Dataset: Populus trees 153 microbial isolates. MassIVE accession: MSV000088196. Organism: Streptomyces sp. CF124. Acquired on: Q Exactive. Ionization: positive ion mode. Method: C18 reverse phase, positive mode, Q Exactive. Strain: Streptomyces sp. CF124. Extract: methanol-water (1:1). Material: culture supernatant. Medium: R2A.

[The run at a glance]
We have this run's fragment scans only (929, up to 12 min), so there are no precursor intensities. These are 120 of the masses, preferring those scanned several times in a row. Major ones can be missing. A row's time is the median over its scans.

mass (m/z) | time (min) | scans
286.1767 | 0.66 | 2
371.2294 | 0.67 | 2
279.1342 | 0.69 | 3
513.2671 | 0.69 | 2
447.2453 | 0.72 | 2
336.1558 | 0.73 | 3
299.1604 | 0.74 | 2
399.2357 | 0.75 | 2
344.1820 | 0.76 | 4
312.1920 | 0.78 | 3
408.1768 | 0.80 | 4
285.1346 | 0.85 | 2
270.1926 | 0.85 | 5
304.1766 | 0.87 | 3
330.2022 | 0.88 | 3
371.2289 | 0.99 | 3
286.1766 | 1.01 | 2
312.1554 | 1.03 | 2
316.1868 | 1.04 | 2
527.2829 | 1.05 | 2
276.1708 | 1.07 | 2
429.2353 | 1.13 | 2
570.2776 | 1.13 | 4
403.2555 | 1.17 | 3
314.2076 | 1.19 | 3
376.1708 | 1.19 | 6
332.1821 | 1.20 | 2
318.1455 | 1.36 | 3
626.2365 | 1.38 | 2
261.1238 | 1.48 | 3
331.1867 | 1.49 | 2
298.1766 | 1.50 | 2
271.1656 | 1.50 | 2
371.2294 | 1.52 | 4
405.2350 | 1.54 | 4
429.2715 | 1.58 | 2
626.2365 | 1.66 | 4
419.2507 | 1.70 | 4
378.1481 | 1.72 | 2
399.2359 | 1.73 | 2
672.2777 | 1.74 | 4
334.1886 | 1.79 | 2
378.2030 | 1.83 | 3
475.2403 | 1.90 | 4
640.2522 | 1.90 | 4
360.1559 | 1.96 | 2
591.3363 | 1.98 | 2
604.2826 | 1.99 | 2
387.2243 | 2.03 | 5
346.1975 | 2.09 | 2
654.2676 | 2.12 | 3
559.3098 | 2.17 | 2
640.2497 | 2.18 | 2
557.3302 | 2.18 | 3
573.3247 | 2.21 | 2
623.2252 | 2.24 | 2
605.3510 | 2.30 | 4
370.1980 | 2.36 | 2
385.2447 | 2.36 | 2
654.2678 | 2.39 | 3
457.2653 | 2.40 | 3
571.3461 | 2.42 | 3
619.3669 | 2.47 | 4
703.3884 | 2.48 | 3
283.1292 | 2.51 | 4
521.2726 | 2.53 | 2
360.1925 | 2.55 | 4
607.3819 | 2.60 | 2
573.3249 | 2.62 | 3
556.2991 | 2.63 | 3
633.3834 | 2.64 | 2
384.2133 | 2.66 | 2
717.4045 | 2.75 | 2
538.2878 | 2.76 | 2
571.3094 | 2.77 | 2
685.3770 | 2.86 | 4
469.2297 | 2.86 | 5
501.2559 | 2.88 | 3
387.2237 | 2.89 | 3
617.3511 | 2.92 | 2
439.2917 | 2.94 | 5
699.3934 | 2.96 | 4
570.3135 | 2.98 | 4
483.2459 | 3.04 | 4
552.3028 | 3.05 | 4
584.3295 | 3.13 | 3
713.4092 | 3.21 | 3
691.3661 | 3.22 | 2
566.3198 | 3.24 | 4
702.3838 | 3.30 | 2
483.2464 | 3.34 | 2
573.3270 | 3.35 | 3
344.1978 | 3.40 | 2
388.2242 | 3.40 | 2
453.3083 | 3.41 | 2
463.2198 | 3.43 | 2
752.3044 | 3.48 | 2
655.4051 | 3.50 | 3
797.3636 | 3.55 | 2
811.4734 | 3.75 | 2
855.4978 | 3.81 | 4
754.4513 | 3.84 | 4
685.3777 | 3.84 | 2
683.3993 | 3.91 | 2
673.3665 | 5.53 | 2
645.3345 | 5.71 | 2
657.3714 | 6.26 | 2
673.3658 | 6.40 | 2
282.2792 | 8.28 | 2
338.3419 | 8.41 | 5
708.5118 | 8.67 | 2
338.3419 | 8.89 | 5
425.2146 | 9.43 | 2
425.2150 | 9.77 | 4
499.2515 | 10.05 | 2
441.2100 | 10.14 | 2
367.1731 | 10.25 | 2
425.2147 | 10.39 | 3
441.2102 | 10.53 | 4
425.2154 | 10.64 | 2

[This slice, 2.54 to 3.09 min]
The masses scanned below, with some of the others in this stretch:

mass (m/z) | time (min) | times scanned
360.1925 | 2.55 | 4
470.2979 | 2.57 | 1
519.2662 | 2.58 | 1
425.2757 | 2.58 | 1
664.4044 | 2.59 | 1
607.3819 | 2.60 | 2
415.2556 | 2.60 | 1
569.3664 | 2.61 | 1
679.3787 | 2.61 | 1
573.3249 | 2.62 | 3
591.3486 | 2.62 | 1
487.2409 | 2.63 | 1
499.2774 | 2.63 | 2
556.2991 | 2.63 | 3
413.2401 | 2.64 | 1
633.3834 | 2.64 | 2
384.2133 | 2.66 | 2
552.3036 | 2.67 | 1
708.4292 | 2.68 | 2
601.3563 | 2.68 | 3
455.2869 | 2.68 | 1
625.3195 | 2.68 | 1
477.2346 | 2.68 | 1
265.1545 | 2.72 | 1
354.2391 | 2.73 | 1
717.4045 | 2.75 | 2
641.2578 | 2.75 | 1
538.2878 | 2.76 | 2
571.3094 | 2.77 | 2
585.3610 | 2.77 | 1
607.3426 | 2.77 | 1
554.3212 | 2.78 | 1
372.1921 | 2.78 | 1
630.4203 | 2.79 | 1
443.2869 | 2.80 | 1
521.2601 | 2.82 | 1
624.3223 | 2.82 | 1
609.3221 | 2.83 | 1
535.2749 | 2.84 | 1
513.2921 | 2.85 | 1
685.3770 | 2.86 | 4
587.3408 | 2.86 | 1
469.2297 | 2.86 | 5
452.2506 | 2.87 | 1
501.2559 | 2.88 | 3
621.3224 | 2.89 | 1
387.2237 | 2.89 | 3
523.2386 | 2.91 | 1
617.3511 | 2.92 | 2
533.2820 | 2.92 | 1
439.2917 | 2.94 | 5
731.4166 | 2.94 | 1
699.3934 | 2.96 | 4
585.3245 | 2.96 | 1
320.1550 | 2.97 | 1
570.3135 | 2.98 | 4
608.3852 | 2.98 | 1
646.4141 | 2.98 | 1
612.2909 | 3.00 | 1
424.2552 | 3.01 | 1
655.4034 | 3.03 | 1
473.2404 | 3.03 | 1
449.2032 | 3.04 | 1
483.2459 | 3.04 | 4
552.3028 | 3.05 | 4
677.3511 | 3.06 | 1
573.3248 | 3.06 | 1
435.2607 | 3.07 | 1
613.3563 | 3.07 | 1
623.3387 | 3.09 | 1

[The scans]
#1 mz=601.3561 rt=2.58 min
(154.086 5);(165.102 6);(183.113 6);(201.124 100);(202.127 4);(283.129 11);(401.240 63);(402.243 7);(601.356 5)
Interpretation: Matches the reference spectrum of deferrioxamine E. Formula C27H48N6O9, ion [M+H]+, structure O=C1CCC(=O)N(O)CCCCCNC(=O)CCC(=O)N(O)CCCCCNC(=O)CCC(=O)N(O)CCCCCN1.
Peak assignments: 154.086 C8H12NO2+; 165.102 C9H13N2O+; 183.113 C9H15N2O2+; 283.129 C13H19N2O5+; 401.240 C18H33N4O6+; 601.356 C27H49N6O9+ (precursor)

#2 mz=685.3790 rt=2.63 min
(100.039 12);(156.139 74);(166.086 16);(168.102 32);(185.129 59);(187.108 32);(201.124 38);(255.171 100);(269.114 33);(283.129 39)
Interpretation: Fragments with one fitting formula: 168.102 C9H14NO2+, 166.086 C9H12NO2+, 156.139 C9H18NO+, 100.039 C4H6NO2+.

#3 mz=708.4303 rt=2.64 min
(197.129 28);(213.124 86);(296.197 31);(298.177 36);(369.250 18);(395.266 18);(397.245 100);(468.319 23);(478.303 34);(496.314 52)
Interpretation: [M+H]+ of C34H57N7O9; probably CC(C)C(NC(=O)C(NC(=O)C1CCCN1C(=O)C(N)C(C)O)C(C)C)C(=O)NC(C(=O)N1CCCC1C(=O)N1CCCC1C(=O)O)C(C)C or a near isomer.
Peak assignments: 197.129 C10H17N2O2+; 213.124 C10H17N2O3+; 296.197 C15H26N3O3+; 298.177 C14H24N3O4+; 369.250 C18H33N4O4+; 395.266 C20H35N4O4+; 397.245 C19H33N4O5+; 468.319 C23H42N5O5+; 478.303 C24H40N5O5+; 496.314 C24H42N5O6+

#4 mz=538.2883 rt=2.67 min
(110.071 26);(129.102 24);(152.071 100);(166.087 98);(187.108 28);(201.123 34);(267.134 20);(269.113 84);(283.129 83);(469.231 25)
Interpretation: Ion formula probably C25H40N5O8+. Another ion of the same compound would help confirm this.
Peak assignments: 110.071 C5H8N3+; 129.102 C6H13N2O+; 152.071 C8H10NO2+; 166.087 C9H12NO2+; 187.108 C8H15N2O3+; 267.134 C13H19N2O4+; 269.113 C12H17N2O5+; 283.129 C13H19N2O5+; 469.231 C21H33N4O8+ (loss of C4H7N)

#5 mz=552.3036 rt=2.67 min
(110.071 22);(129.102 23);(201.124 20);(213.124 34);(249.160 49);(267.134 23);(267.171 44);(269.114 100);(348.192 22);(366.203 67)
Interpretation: Ion formula probably C26H42N5O8+. Another ion of the same compound would help confirm this.
Peak assignments: 110.071 C5H8N3+; 129.102 C6H13N2O+; 213.124 C10H17N2O3+; 249.160 C14H21N2O2+; 267.134 C13H19N2O4+; 267.171 C14H23N2O3+; 269.114 C12H17N2O5+; 348.192 C18H26N3O4+; 366.203 C18H28N3O5+ (loss of C8H14N2O3)

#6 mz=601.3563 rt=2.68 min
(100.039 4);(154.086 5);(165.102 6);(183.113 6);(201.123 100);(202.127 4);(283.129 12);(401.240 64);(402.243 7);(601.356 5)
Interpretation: Level 2: deferrioxamine E | C27H48N6O9 | [M+H]+ | O=C1CCC(=O)N(O)CCCCCNC(=O)CCC(=O)N(O)CCCCCNC(=O)CCC(=O)N(O)CCCCCN1.
Peak assignments: 100.039 C4H6NO2+; 154.086 C8H12NO2+; 165.102 C9H13N2O+; 183.113 C9H15N2O2+; 283.129 C13H19N2O5+; 401.240 C18H33N4O6+; 601.356 C27H49N6O9+ (precursor)

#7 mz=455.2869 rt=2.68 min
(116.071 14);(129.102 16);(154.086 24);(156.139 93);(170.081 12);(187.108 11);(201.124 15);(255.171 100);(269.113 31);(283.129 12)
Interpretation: Ion formula probably C22H39N4O6+. Another ion of the same compound would help confirm this.
Peak assignments: 116.071 C5H10NO2+; 129.102 C6H13N2O+; 154.086 C8H12NO2+; 156.139 C9H18NO+; 170.081 C8H12NO3+; 187.108 C8H15N2O3+; 255.171 C13H23N2O3+; 269.113 C12H17N2O5+ (loss of C10H22N2O); 283.129 C13H19N2O5+ (loss of C9H20N2O)

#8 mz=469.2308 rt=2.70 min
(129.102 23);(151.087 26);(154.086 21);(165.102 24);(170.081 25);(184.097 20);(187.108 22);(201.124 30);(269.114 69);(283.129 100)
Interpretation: Ion formula probably C21H33N4O8+. Another ion of the same compound would help confirm this.
Peak assignments: 129.102 C6H13N2O+; 151.087 C8H11N2O+; 154.086 C8H12NO2+; 165.102 C9H13N2O+; 170.081 C8H12NO3+; 184.097 C9H14NO3+; 187.108 C8H15N2O3+; 269.114 C12H17N2O5+; 283.129 C13H19N2O5+ (loss of C8H14N2O3)

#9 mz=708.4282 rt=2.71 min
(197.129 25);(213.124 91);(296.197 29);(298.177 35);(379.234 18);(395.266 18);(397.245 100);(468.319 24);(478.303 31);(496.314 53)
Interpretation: [M+H]+ of C34H57N7O9; probably CC(C)C(NC(=O)C(NC(=O)C1CCCN1C(=O)C(N)C(C)O)C(C)C)C(=O)NC(C(=O)N1CCCC1C(=O)N1CCCC1C(=O)O)C(C)C or a near isomer. Likely class: Polypeptides.
Peak assignments: 197.129 C10H17N2O2+; 213.124 C10H17N2O3+; 296.197 C15H26N3O3+; 298.177 C14H24N3O4+; 379.234 C19H31N4O4+; 395.266 C20H35N4O4+; 397.245 C19H33N4O5+; 468.319 C23H42N5O5+; 478.303 C24H40N5O5+; 496.314 C24H42N5O6+

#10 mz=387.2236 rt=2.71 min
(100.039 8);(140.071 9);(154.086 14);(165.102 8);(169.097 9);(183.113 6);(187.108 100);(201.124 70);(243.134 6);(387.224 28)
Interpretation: [M+H]+ of C17H30N4O6, probably Avaroferrin, O=C1CCC(=O)N(O)CCCCCNC(=O)CCC(=O)N(O)CCCCN1. Likely class: Macrolactams.
Chance of each structure for C17H30N4O6 [M+H]+: Avaroferrin, O=C1CCC(=O)N(O)CCCCCNC(=O)CCC(=O)N(O)CCCCN1 (0.72); not listed (0.28)
Peak assignments: 100.039 C4H6NO2+; 140.071 C7H10NO2+; 154.086 C8H12NO2+; 165.102 C9H13N2O+; 169.097 C8H13N2O2+; 183.113 C9H15N2O2+; 187.108 C8H15N2O3+; 243.134 C11H19N2O4+ (loss of C6H12N2O2); 387.224 C17H31N4O6+ (precursor)

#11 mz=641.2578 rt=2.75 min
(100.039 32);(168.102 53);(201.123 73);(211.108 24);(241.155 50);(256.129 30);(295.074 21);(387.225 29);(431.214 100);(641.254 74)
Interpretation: Fragments with one fitting formula: 168.102 C9H14NO2+, 100.039 C4H6NO2+.

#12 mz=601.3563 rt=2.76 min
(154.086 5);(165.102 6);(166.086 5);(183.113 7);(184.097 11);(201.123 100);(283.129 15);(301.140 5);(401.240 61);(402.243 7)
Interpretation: Level 2: deferrioxamine E | C27H48N6O9 | [M+H]+ | O=C1CCC(=O)N(O)CCCCCNC(=O)CCC(=O)N(O)CCCCCNC(=O)CCC(=O)N(O)CCCCCN1. Belongs to Phenylpropanoids and polyketides > Macrolactams.
Peak assignments: 154.086 C8H12NO2+; 165.102 C9H13N2O+; 166.086 C9H12NO2+; 183.113 C9H15N2O2+; 184.097 C9H14NO3+; 283.129 C13H19N2O5+; 301.140 C13H21N2O6+; 401.240 C18H33N4O6+

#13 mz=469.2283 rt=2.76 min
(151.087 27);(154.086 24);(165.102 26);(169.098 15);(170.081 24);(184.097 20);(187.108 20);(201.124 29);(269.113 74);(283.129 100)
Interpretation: Fragments with one fitting formula: 170.081 C8H12NO3+, 169.098 C8H13N2O2+, 165.102 C9H13N2O+, 154.086 C8H12NO2+, 151.087 C8H11N2O+.

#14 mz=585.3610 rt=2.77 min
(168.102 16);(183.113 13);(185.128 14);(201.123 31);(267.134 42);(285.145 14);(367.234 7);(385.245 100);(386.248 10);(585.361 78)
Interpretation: dehydroxynocardamine, C27H48N6O8, [M+H]+, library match (level 2). SMILES O=C1CCC(=O)NCCCCCN(O)C(=O)CCC(=O)NCCCCCN(O)C(=O)CCC(=O)NCCCCCN1 Isomers are not excluded.
Peak assignments: 168.102 C9H14NO2+; 183.113 C9H15N2O2+; 185.128 C9H17N2O2+; 267.134 C13H19N2O4+; 285.145 C13H21N2O5+; 367.234 C18H31N4O4+; 385.245 C18H33N4O5+; 585.361 C27H49N6O8+ (precursor)

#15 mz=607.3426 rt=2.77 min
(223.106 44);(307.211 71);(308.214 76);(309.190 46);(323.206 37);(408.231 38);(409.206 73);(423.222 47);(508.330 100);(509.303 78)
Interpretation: Appears at about the same time as scan 14, and the two masses fit one molecule, C27H48N6O8, as [M+H]+ there and [M+Na]+ here. That would make the ion C27H48N6NaO8+.
Chance of each structure for C27H48N6O8 [M+Na]+: dehydroxynocardamine, O=C1CCC(O)=NCCCCCN=C(O)CCC(O)=NCCCCCN(O)C(=O)CCC(O)=NCCCCCN1O (0.22); not listed (0.78)
Peak assignments: 223.106 C9H16N2NaO3+; 307.211 C14H28N4NaO2+; 308.214 C22H28O+•; 309.190 C13H26N4NaO3+; 323.206 C14H28N4NaO3+; 409.206 C17H30N4NaO6+ (loss of C10H18N2O2); 423.222 C18H32N4NaO6+ (loss of C9H16N2O2)

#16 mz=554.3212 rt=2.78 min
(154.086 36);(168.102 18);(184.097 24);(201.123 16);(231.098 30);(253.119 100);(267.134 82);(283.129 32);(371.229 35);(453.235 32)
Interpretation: Fragments with one fitting formula: 168.102 C9H14NO2+, 154.086 C8H12NO2+.

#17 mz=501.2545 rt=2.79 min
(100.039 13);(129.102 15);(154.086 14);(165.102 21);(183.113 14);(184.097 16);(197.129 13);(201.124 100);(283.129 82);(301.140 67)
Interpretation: Likely formula C22H36N4O9 ([M+H]+, ion C22H37N4O9+).
Chance of each structure for C22H36N4O9 [M+H]+: O=C1CCC(=O)OC(=O)CCC(=O)N(O)CCCCCNC(=O)CCC(=O)N(O)CCCCCN1 (in silico) (0.17); not listed (0.83)
Peak assignments: 100.039 C4H6NO2+; 129.102 C6H13N2O+; 154.086 C8H12NO2+; 165.102 C9H13N2O+; 183.113 C9H15N2O2+; 184.097 C9H14NO3+; 197.129 C10H17N2O2+; 283.129 C13H19N2O5+; 301.140 C13H21N2O6+

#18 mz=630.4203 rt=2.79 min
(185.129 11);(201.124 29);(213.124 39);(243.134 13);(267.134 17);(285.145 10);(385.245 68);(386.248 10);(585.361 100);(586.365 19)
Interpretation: Ion formula probably C29H56N7O8+.
Peak assignments: 185.129 C9H17N2O2+; 213.124 C10H17N2O3+; 243.134 C11H19N2O4+; 267.134 C13H19N2O4+; 285.145 C13H21N2O5+; 385.245 C18H33N4O5+; 585.361 C27H49N6O8+ (loss of C2H7N)

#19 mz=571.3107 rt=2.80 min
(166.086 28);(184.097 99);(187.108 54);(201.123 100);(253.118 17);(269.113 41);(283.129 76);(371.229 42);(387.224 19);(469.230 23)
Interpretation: Likely formula C25H42N6O9 ([M+H]+, ion C25H43N6O9+). Likely class: Macrolactams.
Peak assignments: 166.086 C9H12NO2+; 184.097 C9H14NO3+; 187.108 C8H15N2O3+; 253.118 C12H17N2O4+; 269.113 C12H17N2O5+; 283.129 C13H19N2O5+; 371.229 C17H31N4O5+; 387.224 C17H31N4O6+ (loss of C8H12N2O3); 469.230 C21H33N4O8+ (loss of C4H10N2O)

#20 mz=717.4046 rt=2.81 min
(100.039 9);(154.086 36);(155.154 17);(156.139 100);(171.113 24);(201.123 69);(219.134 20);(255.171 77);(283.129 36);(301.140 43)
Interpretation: Fragments with one fitting formula: 171.113 C8H15N2O2+, 156.139 C9H18NO+, 155.154 C9H19N2+, 154.086 C8H12NO2+, 100.039 C4H6NO2+.

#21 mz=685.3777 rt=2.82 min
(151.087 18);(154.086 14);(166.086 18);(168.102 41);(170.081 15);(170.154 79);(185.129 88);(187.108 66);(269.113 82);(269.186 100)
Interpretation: Candidate ion formulas, none certain: C31H53N6O11+ 0.51. The first would be C31H52N6O11 as [M+H]+. Under C31H53N6O11+: fragments: 269.186 C14H25N2O3+, 269.113 C12H17N2O5+, 187.108 C8H15N2O3+, 185.129 C9H17N2O2+, 170.154 C10H20NO+, 170.081 C8H12NO3+, 168.102 C9H14NO2+, 166.086 C9H12NO2+, 154.086 C8H12NO2+, 151.087 C8H11N2O+.

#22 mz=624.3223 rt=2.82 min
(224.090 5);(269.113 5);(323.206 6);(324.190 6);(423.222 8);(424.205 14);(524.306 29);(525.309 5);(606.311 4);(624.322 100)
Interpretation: Likely formula C27H47N5O10 ([M+Na]+, ion C27H47N5NaO10+).
Chance of each structure for C27H47N5O10 [M+Na]+: O=C1CCC(=O)N(O)CCCCCNC(=O)CCC(=O)N(O)CCCCCOC(=O)CCC(=O)N(O)CCCCCN1 (0.46); not listed (0.54)
Peak assignments: 224.090 C9H15NNaO4+; 269.113 C12H17N2O5+; 323.206 C14H28N4NaO3+; 324.190 C14H27N3NaO4+; 524.306 C23H43N5NaO7+ (loss of C4H4O3); 606.311 C27H45N5NaO9+ (loss of H2O); 624.322 C27H47N5NaO10+ (precursor)

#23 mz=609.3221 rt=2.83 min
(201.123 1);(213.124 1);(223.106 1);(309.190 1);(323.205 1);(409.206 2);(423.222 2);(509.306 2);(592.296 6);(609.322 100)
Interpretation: [M+Na]+ of C26H46N6O9: desmethylenylnocardamine, O=C1CCC(=O)N(O)CCCCCNC(=O)CCC(=O)N(O)CCCCNC(=O)CCC(=O)N(O)CCCCCN1.
Chance of each structure for C26H46N6O9 [M+Na]+: desmethylenylnocardamine, O=C1CCC(=O)N(O)CCCCCNC(=O)CCC(=O)N(O)CCCCNC(=O)CCC(=O)N(O)CCCCCN1 (0.94); not listed (0.06)
Peak assignments: 213.124 C10H17N2O3+; 223.106 C9H16N2NaO3+; 309.190 C13H26N4NaO3+; 323.205 C14H28N4NaO3+; 409.206 C17H30N4NaO6+; 423.222 C18H32N4NaO6+ (loss of C8H14N2O3); 509.306 C22H42N6NaO6+ (loss of C4H4O3); 592.296 C26H43N5NaO9+ (loss of NH3); 609.322 C26H46N6NaO9+ (precursor)

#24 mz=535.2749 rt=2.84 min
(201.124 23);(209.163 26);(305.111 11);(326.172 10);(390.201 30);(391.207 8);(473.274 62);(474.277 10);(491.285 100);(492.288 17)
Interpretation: Losses from the precursor: CO2 to 491.285.

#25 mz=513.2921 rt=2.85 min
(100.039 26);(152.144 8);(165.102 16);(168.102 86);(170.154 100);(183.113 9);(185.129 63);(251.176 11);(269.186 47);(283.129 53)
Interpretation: Fragments with one fitting formula: 170.154 C10H20NO+, 168.102 C9H14NO2+, 165.102 C9H13N2O+, 152.144 C10H18N+, 100.039 C4H6NO2+. Candidate ion formulas, none certain: C24H41N4O8+ 0.13.

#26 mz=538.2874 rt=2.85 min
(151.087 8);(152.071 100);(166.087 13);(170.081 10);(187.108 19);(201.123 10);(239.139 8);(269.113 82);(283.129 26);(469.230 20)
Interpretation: Composition C25H40N5O8+; not identified further. Another ion of the same compound would help confirm this.
Peak assignments: 151.087 C8H11N2O+; 152.071 C8H10NO2+; 166.087 C9H12NO2+; 170.081 C8H12NO3+; 187.108 C8H15N2O3+; 239.139 C12H19N2O3+; 269.113 C12H17N2O5+; 283.129 C13H19N2O5+; 469.230 C21H33N4O8+ (loss of C4H7N)

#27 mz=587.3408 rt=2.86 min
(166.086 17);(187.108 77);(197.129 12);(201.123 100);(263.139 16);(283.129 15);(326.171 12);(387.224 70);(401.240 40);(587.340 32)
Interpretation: [M+H]+ of desmethylenylnocardamine (C26H46N6O9); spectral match. O=C1CCC(=O)N(O)CCCCCNC(=O)CCC(=O)N(O)CCCCNC(=O)CCC(=O)N(O)CCCCCN1.
Peak assignments: 166.086 C9H12NO2+; 187.108 C8H15N2O3+; 283.129 C13H19N2O5+; 387.224 C17H31N4O6+; 401.240 C18H33N4O6+ (loss of C8H14N2O3); 587.340 C26H47N6O9+ (precursor)

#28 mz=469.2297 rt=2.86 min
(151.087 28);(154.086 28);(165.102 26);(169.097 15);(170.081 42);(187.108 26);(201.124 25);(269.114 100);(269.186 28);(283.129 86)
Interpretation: Ion formula probably C21H33N4O8+. Another ion of the same compound would help confirm this.
Peak assignments: 151.087 C8H11N2O+; 154.086 C8H12NO2+; 165.102 C9H13N2O+; 169.097 C8H13N2O2+; 170.081 C8H12NO3+; 187.108 C8H15N2O3+; 269.114 C12H17N2O5+; 269.186 C14H25N2O3+; 283.129 C13H19N2O5+ (loss of C8H14N2O3)

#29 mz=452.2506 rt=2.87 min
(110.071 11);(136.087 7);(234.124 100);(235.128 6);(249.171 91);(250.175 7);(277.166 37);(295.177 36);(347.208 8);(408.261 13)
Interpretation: Ion formula probably C21H34N5O6+.
Peak assignments: 110.071 C5H8N3+; 136.087 C7H10N3+; 234.124 C12H16N3O2+; 249.171 C13H21N4O+; 277.166 C14H21N4O2+ (loss of C7H13NO4); 295.177 C14H23N4O3+ (loss of C7H11NO3); 347.208 C18H27N4O3+ (loss of C3H7NO3); 408.261 C20H34N5O4+ (loss of CO2)

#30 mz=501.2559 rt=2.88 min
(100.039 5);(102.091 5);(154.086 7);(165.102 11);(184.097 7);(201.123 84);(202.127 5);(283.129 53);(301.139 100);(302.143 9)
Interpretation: Likely formula C22H36N4O9 ([M+H]+, ion C22H37N4O9+).
Chance of each structure for C22H36N4O9 [M+H]+: O=C1CCC(=O)OC(=O)CCC(=O)N(O)CCCCCNC(=O)CCC(=O)N(O)CCCCCN1 (in silico) (0.16); not listed (0.84)
Peak assignments: 100.039 C4H6NO2+; 102.091 C5H12NO+; 154.086 C8H12NO2+; 165.102 C9H13N2O+; 184.097 C9H14NO3+; 283.129 C13H19N2O5+; 301.139 C13H21N2O6+

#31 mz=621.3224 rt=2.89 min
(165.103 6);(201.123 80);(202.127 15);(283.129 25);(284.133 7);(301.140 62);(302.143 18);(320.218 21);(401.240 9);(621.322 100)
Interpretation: Ion formula probably C27H46N6NaO9+. Another ion of the same compound would help confirm this.
Peak assignments: 165.103 C9H13N2O+; 283.129 C13H19N2O5+; 301.140 C13H21N2O6+; 320.218 C14H30N3O5+; 401.240 C18H33N4O6+; 621.322 C27H46N6NaO9+ (precursor)

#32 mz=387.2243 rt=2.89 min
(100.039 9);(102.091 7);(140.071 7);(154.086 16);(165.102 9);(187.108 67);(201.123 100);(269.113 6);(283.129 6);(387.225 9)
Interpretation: [M+H]+ of C17H30N4O6, probably Avaroferrin, O=C1CCC(=O)N(O)CCCCCNC(=O)CCC(=O)N(O)CCCCN1. Likely class: Macrolactams.
Chance of each structure for C17H30N4O6 [M+H]+: Avaroferrin, O=C1CCC(=O)N(O)CCCCCNC(=O)CCC(=O)N(O)CCCCN1 (0.72); not listed (0.28)
Peak assignments: 100.039 C4H6NO2+; 102.091 C5H12NO+; 140.071 C7H10NO2+; 154.086 C8H12NO2+; 165.102 C9H13N2O+; 187.108 C8H15N2O3+; 269.113 C12H17N2O5+ (loss of C5H14N2O); 283.129 C13H19N2O5+ (loss of C4H12N2O); 387.225 C17H31N4O6+ (precursor)

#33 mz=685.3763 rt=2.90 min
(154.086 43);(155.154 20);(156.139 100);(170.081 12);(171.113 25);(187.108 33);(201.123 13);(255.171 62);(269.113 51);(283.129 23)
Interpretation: Fragments with one fitting formula: 171.113 C8H15N2O2+, 170.081 C8H12NO3+, 156.139 C9H18NO+, 155.154 C9H19N2+, 154.086 C8H12NO2+. Candidate ion formulas, none certain: C30H57N2O15+ 0.20.

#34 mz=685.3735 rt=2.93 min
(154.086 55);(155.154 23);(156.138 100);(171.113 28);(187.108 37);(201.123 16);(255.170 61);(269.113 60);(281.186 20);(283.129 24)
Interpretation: Fragments with one fitting formula: 171.113 C8H15N2O2+, 156.138 C9H18NO+, 155.154 C9H19N2+, 154.086 C8H12NO2+. Candidate ion formulas, none certain: C34H57N2O10S+ 0.34.

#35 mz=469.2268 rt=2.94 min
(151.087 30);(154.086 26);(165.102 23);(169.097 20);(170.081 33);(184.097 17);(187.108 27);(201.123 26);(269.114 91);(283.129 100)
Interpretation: Fragments with one fitting formula: 170.081 C8H12NO3+, 169.097 C8H13N2O2+, 165.102 C9H13N2O+, 154.086 C8H12NO2+, 151.087 C8H11N2O+.

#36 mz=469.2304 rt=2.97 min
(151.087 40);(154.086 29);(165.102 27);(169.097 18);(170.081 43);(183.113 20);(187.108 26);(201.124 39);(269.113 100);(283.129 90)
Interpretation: Ion formula probably C21H33N4O8+. Another ion of the same compound would help confirm this.
Peak assignments: 151.087 C8H11N2O+; 154.086 C8H12NO2+; 165.102 C9H13N2O+; 169.097 C8H13N2O2+; 170.081 C8H12NO3+; 183.113 C9H15N2O2+; 187.108 C8H15N2O3+; 269.113 C12H17N2O5+; 283.129 C13H19N2O5+ (loss of C8H14N2O3)

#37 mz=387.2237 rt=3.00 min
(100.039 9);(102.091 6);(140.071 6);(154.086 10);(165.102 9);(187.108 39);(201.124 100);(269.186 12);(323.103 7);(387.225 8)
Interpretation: [M+H]+ of C17H30N4O6, probably Avaroferrin, O=C1CCC(=O)N(O)CCCCCNC(=O)CCC(=O)N(O)CCCCN1. Likely class: Macrolactams.
Chance of each structure for C17H30N4O6 [M+H]+: Avaroferrin, O=C1CCC(=O)N(O)CCCCCNC(=O)CCC(=O)N(O)CCCCN1 (0.70); not listed (0.30)
Peak assignments: 100.039 C4H6NO2+; 102.091 C5H12NO+; 140.071 C7H10NO2+; 154.086 C8H12NO2+; 165.102 C9H13N2O+; 187.108 C8H15N2O3+; 269.186 C14H25N2O3+ (loss of C3H6N2O3); 387.225 C17H31N4O6+ (precursor)

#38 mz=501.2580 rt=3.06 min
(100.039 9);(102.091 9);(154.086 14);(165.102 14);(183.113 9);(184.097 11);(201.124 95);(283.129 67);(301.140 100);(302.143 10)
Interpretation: Likely formula C22H36N4O9 ([M+H]+, ion C22H37N4O9+).
Chance of each structure for C22H36N4O9 [M+H]+: O=C1CCC(=O)OC(=O)CCC(=O)N(O)CCCCCNC(=O)CCC(=O)N(O)CCCCCN1 (in silico) (0.17); not listed (0.83)
Peak assignments: 100.039 C4H6NO2+; 102.091 C5H12NO+; 154.086 C8H12NO2+; 165.102 C9H13N2O+; 183.113 C9H15N2O2+; 184.097 C9H14NO3+; 283.129 C13H19N2O5+; 301.140 C13H21N2O6+

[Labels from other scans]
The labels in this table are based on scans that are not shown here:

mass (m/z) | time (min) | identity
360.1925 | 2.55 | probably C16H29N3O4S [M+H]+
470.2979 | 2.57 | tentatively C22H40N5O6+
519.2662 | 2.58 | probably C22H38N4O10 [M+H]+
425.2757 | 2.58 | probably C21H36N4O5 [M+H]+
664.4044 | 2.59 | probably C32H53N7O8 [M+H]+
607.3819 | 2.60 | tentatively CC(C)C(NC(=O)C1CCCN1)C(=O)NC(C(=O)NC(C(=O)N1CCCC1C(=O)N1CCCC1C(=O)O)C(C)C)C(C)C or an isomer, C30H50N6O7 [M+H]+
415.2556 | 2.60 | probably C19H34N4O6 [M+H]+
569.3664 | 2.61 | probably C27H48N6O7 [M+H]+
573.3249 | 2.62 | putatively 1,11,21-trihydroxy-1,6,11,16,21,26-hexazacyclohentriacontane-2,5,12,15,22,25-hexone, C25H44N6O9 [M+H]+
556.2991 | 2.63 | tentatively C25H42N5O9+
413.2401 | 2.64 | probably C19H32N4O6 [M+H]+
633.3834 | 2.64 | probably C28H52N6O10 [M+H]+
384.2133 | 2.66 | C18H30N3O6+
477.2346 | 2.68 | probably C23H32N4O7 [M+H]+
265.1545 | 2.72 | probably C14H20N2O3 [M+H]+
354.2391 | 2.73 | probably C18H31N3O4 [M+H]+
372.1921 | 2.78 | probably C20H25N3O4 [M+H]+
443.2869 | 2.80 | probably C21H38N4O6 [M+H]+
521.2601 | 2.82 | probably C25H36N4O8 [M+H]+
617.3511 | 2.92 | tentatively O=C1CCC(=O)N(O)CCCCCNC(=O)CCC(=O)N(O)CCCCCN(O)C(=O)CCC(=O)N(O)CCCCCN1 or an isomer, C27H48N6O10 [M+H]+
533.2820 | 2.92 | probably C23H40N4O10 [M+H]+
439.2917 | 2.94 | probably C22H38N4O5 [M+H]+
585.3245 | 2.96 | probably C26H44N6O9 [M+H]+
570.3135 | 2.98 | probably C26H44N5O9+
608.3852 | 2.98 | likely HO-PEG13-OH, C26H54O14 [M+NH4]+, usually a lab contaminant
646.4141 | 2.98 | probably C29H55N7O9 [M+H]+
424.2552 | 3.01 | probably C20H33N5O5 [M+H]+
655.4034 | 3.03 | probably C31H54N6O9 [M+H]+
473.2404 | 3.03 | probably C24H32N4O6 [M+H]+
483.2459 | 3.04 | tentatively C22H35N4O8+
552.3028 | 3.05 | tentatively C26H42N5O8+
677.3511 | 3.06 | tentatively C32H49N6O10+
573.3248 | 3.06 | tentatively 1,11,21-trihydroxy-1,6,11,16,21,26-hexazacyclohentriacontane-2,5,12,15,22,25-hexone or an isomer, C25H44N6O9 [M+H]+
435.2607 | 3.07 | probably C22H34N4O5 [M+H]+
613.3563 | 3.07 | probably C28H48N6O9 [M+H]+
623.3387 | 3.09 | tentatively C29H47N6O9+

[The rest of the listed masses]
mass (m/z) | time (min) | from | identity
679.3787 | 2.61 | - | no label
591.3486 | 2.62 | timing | probably [M+Na]+ of the molecule that gives 569.3664 (C27H48N6O7)
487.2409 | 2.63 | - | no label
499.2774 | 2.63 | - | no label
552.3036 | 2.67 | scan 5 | tentatively C26H42N5O8+
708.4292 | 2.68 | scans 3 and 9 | likely CC(C)C(NC(=O)C(NC(=O)C1CCCN1C(=O)C(N)C(C)O)C(C)C)C(=O)NC(C(=O)N1CCCC1C(=O)N1CCCC1C(=O)O)C(C)C or an isomer, C34H57N7O9 [M+H]+
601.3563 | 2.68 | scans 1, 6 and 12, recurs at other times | putatively deferrioxamine E, C27H48N6O9 [M+H]+ (perhaps background, or a peak's tail)
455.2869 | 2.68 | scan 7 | tentatively C22H39N4O6+
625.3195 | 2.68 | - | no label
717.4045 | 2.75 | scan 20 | no label
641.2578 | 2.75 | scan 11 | no label
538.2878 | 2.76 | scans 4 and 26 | tentatively C25H40N5O8+
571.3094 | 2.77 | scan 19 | probably C25H42N6O9 [M+H]+
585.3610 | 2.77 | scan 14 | putatively dehydroxynocardamine, C27H48N6O8 [M+H]+
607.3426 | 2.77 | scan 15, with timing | probably [M+Na]+ of the molecule that gives 585.3610 (putatively dehydroxynocardamine)
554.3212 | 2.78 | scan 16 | no label
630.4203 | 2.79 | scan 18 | tentatively C29H56N7O8+
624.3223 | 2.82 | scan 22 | probably C27H47N5O10 [M+Na]+
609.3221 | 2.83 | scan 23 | desmethylenylnocardamine, C26H46N6O9 [M+Na]+
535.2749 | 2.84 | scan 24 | no label
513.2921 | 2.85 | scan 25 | no label
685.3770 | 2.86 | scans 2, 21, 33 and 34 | no label
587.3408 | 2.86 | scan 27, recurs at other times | putatively desmethylenylnocardamine, C26H46N6O9 [M+H]+ (perhaps background, or a peak's tail)
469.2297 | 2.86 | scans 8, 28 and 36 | tentatively C21H33N4O8+
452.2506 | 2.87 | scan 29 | tentatively C21H34N5O6+
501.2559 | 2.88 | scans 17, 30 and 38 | probably C22H36N4O9 [M+H]+
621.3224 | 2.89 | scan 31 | tentatively C27H46N6NaO9+
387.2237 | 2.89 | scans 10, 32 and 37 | likely Avaroferrin, C17H30N4O6 [M+H]+
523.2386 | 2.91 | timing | probably [M+Na]+ of the molecule that gives 501.2559 (C22H36N4O9)
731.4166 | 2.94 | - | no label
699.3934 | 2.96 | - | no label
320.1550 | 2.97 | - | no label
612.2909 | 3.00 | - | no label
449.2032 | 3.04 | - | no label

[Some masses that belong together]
- At 2.61 min, 2 masses probably come from one molecule, C27H48N6O7: 569.3664 [M+H]+ and 591.3486 [M+Na]+.
- At 2.77 min, 2 masses probably come from one molecule, putatively dehydroxynocardamine (C27H48N6O8): 585.3610 [M+H]+ and 607.3426 [M+Na]+.
- At 2.88 min, 2 masses probably come from one molecule, C22H36N4O9: 501.2559 [M+H]+ and 523.2386 [M+Na]+.